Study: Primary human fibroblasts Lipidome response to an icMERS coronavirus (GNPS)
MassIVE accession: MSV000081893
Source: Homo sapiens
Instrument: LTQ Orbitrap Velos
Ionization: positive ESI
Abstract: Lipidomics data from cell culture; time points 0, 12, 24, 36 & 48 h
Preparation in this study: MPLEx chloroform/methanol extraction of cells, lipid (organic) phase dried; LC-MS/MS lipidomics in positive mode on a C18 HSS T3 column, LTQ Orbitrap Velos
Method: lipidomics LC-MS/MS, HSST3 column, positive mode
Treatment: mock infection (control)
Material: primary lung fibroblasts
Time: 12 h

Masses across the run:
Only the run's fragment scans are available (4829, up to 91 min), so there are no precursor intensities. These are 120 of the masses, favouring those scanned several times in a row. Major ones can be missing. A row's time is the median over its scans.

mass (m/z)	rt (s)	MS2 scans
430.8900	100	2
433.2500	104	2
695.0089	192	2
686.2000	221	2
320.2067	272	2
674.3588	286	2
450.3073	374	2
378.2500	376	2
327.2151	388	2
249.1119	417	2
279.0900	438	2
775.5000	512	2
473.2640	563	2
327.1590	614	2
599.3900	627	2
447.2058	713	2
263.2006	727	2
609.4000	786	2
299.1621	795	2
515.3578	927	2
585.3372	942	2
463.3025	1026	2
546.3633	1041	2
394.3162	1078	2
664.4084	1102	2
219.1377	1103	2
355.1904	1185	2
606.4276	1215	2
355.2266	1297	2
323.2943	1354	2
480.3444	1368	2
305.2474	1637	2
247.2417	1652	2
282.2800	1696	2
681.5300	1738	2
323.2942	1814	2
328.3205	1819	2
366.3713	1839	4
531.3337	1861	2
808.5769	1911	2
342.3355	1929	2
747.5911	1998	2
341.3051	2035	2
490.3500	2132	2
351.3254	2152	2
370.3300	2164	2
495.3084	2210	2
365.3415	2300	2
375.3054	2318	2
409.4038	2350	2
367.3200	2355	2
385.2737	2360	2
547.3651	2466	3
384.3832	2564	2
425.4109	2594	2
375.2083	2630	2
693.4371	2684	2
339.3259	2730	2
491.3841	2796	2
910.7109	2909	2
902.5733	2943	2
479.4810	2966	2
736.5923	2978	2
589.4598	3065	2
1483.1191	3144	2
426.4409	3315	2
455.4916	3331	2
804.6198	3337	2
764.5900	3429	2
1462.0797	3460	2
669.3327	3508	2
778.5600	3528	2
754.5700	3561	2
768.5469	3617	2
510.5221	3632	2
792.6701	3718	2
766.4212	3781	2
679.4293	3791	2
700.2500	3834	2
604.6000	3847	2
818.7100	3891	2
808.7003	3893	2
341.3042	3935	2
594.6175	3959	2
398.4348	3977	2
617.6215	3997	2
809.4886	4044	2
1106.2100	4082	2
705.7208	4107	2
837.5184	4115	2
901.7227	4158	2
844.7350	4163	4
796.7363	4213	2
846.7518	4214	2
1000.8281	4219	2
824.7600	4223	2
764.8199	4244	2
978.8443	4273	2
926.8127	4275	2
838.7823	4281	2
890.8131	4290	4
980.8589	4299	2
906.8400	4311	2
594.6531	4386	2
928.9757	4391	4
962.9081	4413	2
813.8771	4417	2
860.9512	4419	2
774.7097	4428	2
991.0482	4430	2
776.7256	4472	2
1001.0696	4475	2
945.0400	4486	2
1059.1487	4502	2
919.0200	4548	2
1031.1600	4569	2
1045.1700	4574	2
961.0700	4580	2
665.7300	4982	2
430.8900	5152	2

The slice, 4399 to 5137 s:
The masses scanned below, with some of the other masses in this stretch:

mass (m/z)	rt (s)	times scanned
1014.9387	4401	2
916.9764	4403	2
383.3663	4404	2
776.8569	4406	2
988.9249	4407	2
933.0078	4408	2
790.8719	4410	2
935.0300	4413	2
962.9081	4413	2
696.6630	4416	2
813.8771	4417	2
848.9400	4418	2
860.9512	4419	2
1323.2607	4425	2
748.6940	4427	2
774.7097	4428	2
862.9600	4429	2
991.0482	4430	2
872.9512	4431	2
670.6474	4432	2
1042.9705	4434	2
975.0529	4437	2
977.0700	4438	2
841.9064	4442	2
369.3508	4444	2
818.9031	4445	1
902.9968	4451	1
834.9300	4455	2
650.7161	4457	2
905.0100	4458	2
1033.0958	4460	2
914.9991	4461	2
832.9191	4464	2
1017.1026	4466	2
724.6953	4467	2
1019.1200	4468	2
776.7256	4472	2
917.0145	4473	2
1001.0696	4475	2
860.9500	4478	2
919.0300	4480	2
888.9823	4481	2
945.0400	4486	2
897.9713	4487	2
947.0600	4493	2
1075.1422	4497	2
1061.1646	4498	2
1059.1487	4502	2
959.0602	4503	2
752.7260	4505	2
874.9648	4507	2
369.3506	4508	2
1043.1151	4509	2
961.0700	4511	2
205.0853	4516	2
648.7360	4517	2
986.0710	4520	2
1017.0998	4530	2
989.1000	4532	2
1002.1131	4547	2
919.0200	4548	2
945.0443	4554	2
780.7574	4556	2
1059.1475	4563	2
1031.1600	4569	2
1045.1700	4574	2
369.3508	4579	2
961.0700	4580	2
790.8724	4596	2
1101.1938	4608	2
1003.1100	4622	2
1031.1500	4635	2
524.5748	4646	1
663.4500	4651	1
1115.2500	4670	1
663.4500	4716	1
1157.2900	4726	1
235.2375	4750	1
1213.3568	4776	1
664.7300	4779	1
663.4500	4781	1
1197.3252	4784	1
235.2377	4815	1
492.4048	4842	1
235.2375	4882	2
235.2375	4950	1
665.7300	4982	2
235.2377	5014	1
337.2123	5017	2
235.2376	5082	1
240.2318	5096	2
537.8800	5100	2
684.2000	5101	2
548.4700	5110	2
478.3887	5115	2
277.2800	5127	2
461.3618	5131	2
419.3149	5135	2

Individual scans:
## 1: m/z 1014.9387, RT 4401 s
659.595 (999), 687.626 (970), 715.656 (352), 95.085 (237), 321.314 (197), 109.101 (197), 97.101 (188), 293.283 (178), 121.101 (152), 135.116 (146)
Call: Peaks explained: 687.626 C45H83O4+, 659.595 C43H79O4+. Lipid: TG 62:3 (C65H120O6, [M+NH4]+).

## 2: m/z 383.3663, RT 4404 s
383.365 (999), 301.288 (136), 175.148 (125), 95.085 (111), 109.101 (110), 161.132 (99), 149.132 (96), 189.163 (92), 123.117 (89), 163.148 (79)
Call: Assigned product ions: 301.288 C22H37+, 175.148 C13H19+, 109.101 C8H13+, 95.085 C7H11+. Composition C28H47+; not identified further. Likely class: Steroids and steroid derivatives.

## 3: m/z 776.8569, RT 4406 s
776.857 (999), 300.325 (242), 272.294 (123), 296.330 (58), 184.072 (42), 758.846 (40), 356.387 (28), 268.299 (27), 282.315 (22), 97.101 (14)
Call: Precursor loses H2O to 758.846. Low-mass fragments fit 97.101 C7H13+. Formula: undetermined. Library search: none.

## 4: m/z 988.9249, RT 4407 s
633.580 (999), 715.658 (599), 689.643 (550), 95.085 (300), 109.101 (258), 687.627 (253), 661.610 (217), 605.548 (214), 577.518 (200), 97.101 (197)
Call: Fragments: 715.658 C47H87O4+, 633.580 C41H77O4+. Lipid: TG 60:2 (C63H118O6, [M+NH4]+).

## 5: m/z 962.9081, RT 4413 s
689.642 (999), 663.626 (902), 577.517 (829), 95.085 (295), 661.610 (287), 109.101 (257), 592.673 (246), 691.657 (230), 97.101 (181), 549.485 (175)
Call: Assigned product ions: 689.642 C45H85O4+, 663.626 C43H83O4+, 661.610 C43H81O4+, 577.517 C37H69O4+, 109.101 C8H13+, 95.085 C7H11+. Composition C61H120NO6+; not identified further.

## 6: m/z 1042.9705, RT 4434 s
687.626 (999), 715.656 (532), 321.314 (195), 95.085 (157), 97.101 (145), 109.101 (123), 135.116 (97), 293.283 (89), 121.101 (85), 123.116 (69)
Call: Assigned product ions: 715.656 C47H87O4+, 687.626 C45H83O4+, 321.314 C22H41O+, 95.085 C7H11+. Likely formula C67H124O6 ([M+NH4]+, ion C67H128NO6+).

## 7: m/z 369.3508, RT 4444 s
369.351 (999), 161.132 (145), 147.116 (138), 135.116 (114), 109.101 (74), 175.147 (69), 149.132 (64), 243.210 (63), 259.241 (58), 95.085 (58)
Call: Fragments: 161.132 C12H17+, 147.116 C11H15+, 135.116 C10H15+. Composition C27H45+; not identified further. Likely class: Steroids and steroid derivatives.

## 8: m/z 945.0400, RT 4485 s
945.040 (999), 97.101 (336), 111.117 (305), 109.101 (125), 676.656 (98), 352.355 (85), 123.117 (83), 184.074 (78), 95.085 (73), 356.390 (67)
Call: Low-mass fragments fit 123.117 C9H15+, 111.117 C8H15+, 109.101 C8H13+, 97.101 C7H13+, 95.085 C7H11+. Formula: undetermined. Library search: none.

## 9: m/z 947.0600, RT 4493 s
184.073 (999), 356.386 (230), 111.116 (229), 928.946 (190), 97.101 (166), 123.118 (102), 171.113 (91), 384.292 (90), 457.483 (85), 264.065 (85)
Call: Low-mass fragments fit 123.118 C9H15+, 111.116 C8H15+, 97.101 C7H13+. Formula: undetermined. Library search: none.

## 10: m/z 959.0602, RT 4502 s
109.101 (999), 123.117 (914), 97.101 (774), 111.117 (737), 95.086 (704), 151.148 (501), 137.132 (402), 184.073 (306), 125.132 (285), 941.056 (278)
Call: Low-mass fragments fit 123.117 C9H15+, 111.117 C8H15+, 109.101 C8H13+, 97.101 C7H13+, 95.086 C7H11+. Formula: undetermined. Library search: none.

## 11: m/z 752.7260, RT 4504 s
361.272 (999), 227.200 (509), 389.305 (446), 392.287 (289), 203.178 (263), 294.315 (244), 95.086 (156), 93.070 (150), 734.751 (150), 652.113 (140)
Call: Tentative composition C51H94NO2+. A better scan would help confirm this.

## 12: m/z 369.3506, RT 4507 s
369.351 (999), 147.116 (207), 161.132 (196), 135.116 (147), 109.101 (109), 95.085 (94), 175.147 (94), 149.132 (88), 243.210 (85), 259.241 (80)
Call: Assigned ions: 161.132 C12H17+, 147.116 C11H15+. Composition C27H45+; not identified further. Likely class: Steroids and steroid derivatives.

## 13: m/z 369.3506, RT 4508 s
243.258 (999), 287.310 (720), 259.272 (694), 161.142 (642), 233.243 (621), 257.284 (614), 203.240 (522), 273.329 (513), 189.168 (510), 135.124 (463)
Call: Composition C27H45+; not identified further. A better scan would help confirm this. Some main peaks are unassigned, so the spectrum may be mixed.

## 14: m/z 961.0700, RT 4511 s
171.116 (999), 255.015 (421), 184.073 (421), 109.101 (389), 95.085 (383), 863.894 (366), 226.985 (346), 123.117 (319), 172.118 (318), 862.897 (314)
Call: Low-mass fragments fit 171.116 C13H15+, 123.117 C9H15+, 109.101 C8H13+, 95.085 C7H11+. Formula: undetermined. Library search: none.

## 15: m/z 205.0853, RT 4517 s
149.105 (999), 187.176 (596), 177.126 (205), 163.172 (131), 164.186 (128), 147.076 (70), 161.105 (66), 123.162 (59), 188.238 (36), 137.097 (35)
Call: Composition C12H13O3+; not identified further. A better scan would help confirm this. Some main peaks are unassigned, so the spectrum may be mixed.

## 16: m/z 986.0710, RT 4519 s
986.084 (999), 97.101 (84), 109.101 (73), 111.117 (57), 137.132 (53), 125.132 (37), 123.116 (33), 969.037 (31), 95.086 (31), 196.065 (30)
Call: Low-mass fragments fit 137.132 C10H17+, 125.132 C9H17+, 111.117 C8H15+, 109.101 C8H13+, 97.101 C7H13+. Formula: undetermined. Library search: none.

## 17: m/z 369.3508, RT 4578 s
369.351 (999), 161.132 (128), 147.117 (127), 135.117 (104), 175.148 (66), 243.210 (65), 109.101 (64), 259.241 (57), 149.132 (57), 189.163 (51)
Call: Composition C27H45+; not identified further. Likely class: Steroids and steroid derivatives.

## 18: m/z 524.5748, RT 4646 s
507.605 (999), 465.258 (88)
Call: Tentative composition C35H74NO+. A better scan would help confirm this.

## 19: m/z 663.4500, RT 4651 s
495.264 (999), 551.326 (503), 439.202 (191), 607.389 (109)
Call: Assigned product ions: 607.389 C38H56O4P+, 551.326 C34H48O4P+, 495.264 C30H40O4P+, 439.202 C26H32O4P+. C42H63O4P, seen as [M+H]+. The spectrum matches Tris(2,4-di-tert-butylphenyl)phosphate, CC(C)(C)c1ccc(OP(=O)(Oc2ccc(C(C)(C)C)cc2C(C)(C)C)Oc2ccc(C(C)(C)C)cc2C(C)(C)C)c(C(C)(C)C)c1 (MSI level 2). Belongs to Organic phosphoric acids and derivatives.

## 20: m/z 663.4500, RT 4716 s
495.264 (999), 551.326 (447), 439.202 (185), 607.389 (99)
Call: Fragment formulas: 551.326 C34H48O4P+, 495.264 C30H40O4P+. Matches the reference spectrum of Tris(2,4-di-tert-butylphenyl)phosphate. Formula C42H63O4P, ion [M+H]+, structure CC(C)(C)c1ccc(OP(=O)(Oc2ccc(C(C)(C)C)cc2C(C)(C)C)Oc2ccc(C(C)(C)C)cc2C(C)(C)C)c(C(C)(C)C)c1. (Organic acids and derivatives / Organic phosphoric acids and derivatives)

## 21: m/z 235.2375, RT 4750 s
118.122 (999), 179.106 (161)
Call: Composition C12H31N2O2+; not identified further.

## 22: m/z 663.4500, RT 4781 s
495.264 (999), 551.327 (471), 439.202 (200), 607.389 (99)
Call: Fragments: 551.327 C34H48O4P+, 495.264 C30H40O4P+, 439.202 C26H32O4P+. Level 2: Tris(2,4-di-tert-butylphenyl)phosphate | C42H63O4P | [M+H]+ | CC(C)(C)c1ccc(OP(=O)(Oc2ccc(C(C)(C)C)cc2C(C)(C)C)Oc2ccc(C(C)(C)C)cc2C(C)(C)C)c(C(C)(C)C)c1. Belongs to Organic phosphoric acids and derivatives.

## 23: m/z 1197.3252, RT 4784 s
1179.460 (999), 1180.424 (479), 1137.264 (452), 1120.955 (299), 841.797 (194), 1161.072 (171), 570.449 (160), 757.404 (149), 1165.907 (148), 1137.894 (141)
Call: Formula: undetermined. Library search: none.

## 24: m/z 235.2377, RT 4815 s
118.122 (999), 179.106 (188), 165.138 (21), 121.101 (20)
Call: Composition C12H31N2O2+; not identified further.

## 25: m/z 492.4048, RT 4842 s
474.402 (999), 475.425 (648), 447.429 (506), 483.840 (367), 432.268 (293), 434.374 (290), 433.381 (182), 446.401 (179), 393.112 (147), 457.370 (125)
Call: Precursor loses H2O + NH3 to 457.370, CH2O2 to 446.401. Formula: undetermined. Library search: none.

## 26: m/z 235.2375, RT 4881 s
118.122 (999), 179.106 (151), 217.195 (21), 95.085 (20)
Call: Composition C12H31N2O2+; not identified further.

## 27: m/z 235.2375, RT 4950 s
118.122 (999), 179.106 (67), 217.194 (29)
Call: Composition C12H31N2O2+; not identified further.

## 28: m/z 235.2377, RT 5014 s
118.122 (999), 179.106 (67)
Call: Composition C12H31N2O2+; not identified further.

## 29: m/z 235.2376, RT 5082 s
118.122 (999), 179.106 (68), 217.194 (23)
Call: Composition C12H31N2O2+; not identified further.

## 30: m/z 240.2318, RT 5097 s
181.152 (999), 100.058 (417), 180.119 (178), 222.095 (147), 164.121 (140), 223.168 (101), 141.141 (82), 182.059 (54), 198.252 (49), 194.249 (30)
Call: Tentative composition C15H30NO+. A better scan would help confirm this. Some main peaks are unassigned, so the spectrum may be mixed.

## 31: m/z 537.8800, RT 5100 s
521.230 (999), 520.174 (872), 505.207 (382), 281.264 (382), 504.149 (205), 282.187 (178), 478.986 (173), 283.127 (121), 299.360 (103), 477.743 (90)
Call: Reads as inorganic or metal-containing ion. A better scan would help confirm this.

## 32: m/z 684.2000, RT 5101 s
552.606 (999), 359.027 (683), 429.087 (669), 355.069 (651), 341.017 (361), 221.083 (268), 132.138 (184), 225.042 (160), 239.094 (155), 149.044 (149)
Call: Reads as siloxane background ion.

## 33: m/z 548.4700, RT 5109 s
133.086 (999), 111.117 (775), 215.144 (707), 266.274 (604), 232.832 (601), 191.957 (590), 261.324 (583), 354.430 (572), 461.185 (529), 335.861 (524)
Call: Tentative composition C34H62NO4+. A better scan would help confirm this.

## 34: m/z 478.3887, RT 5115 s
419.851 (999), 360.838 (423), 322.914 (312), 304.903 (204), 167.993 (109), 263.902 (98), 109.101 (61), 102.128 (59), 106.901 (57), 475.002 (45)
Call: Tentative composition C29H52NO4+. A better scan would help confirm this. Some main peaks are unassigned, so the spectrum may be mixed.

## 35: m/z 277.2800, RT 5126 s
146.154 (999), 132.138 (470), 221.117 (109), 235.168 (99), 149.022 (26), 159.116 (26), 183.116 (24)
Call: Formula: undetermined. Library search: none.

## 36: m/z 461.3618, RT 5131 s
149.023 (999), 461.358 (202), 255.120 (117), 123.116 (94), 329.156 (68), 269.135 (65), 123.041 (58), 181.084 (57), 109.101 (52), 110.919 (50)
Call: Likely formula C29H48O4 ([M+H]+, ion C29H49O4+). Likely class: Benzene and substituted derivatives. A better scan would help confirm this.
Possible structures for C29H48O4 [M+H]+ (probability):
  1-O-decyl 2-O-undecyl benzene-1,2-dicarboxylate, CCCCCCCCCCCOC(=O)c1ccccc1C(=O)OCCCCCCCCCC (0.22)
  CCCCCCCCCCCCCCOC(=O)c1ccccc1C(=O)OC(C(C)C)C(C)C (0.04)
  2-O-heptan-2-yl 1-O-tetradecyl benzene-1,2-dicarboxylate, CCCCCCCCCCCCCCOC(=O)c1ccccc1C(=O)OC(C)CCCCC (0.03)
  1-O-decyl 2-O-(9-methyldecyl) benzene-1,2-dicarboxylate, CCCCCCCCCCOC(=O)c1ccccc1C(=O)OCCCCCCCCC(C)C (0.03)
  something else (0.68)

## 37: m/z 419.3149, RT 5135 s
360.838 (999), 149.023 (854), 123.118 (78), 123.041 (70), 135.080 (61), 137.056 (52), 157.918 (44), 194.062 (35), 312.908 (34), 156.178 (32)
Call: Assigned product ions: 149.023 C8H5O3+, 135.080 C9H11O+, 123.118 C9H15+. Likely formula C26H42O4 ([M+H]+, ion C26H43O4+).

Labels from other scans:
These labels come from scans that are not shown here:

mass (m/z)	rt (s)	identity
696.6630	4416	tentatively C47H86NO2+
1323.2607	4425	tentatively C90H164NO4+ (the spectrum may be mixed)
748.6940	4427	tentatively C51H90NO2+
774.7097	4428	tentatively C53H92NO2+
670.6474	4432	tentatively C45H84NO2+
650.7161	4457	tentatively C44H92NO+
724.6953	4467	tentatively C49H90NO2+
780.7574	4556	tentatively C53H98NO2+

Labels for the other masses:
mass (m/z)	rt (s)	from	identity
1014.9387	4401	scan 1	TG 62:3, C65H120O6 [M+NH4]+
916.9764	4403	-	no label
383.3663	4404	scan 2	C28H47+
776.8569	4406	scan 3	no label
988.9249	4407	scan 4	TG 60:2, C63H118O6 [M+NH4]+
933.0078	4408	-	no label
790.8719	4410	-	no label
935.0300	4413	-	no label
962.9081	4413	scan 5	C61H120NO6+
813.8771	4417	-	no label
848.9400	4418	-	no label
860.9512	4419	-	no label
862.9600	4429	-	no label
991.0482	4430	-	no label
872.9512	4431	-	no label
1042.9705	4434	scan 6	probably C67H124O6 [M+NH4]+
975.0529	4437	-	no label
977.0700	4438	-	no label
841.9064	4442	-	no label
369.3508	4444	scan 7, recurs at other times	C27H45+ (perhaps background, or a peak's tail)
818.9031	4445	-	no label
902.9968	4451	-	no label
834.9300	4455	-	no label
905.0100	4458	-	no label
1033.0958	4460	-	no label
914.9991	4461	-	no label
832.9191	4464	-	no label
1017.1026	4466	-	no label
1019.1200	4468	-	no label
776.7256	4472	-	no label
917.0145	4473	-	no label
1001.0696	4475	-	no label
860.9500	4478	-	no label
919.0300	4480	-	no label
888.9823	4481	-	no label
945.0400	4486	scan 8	no label
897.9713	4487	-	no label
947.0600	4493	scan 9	no label
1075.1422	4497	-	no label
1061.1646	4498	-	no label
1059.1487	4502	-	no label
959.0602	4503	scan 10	no label
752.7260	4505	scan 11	tentatively C51H94NO2+
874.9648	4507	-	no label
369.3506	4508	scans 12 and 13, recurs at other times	C27H45+ (perhaps background, or a peak's tail)
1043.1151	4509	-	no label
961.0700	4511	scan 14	no label
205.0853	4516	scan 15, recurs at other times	probably C12H13O3+ (the spectrum may be mixed) (perhaps background, or a peak's tail)
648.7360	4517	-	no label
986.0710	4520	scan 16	no label
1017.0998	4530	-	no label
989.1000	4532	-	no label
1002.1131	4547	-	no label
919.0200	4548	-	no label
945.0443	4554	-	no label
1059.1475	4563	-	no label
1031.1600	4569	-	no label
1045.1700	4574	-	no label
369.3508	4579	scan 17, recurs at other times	C27H45+ (perhaps background, or a peak's tail)
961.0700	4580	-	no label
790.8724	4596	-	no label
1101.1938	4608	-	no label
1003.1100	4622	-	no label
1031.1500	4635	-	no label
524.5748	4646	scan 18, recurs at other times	tentatively C35H74NO+ (perhaps background, or a peak's tail)
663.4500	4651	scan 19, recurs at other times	putatively Tris(2,4-di-tert-butylphenyl)phosphate, C42H63O4P [M+H]+, usually a lab contaminant (perhaps background, or a peak's tail)
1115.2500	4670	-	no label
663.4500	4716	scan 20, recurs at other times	putatively Tris(2,4-di-tert-butylphenyl)phosphate, C42H63O4P [M+H]+, usually a lab contaminant (perhaps background, or a peak's tail)
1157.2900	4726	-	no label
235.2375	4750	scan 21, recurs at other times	C12H31N2O2+ (perhaps background, or a peak's tail)
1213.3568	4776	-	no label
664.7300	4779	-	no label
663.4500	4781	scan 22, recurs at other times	putatively Tris(2,4-di-tert-butylphenyl)phosphate, C42H63O4P [M+H]+, usually a lab contaminant (perhaps background, or a peak's tail)
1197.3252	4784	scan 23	no label
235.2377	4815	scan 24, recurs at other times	C12H31N2O2+ (perhaps background, or a peak's tail)
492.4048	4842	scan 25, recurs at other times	no label (perhaps background, or a peak's tail)
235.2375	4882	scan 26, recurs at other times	C12H31N2O2+ (perhaps background, or a peak's tail)
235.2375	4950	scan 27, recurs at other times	C12H31N2O2+ (perhaps background, or a peak's tail)
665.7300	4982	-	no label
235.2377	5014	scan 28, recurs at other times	C12H31N2O2+ (perhaps background, or a peak's tail)
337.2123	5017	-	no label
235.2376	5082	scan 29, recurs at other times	C12H31N2O2+ (perhaps background, or a peak's tail)
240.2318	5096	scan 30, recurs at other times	tentatively C15H30NO+ (the spectrum may be mixed) (perhaps background, or a peak's tail)
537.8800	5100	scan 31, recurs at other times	probably an inorganic or metal-containing ion (perhaps background, or a peak's tail)
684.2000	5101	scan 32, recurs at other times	probably a siloxane background ion (perhaps background, or a peak's tail)
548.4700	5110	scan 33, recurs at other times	tentatively C34H62NO4+ (perhaps background, or a peak's tail)
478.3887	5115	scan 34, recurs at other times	tentatively C29H52NO4+ (the spectrum may be mixed) (perhaps background, or a peak's tail)
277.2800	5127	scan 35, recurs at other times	no label (perhaps background, or a peak's tail)
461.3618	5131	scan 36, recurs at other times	probably C29H48O4 [M+H]+ (perhaps background, or a peak's tail)
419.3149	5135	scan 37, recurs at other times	probably C26H42O4 [M+H]+ (perhaps background, or a peak's tail)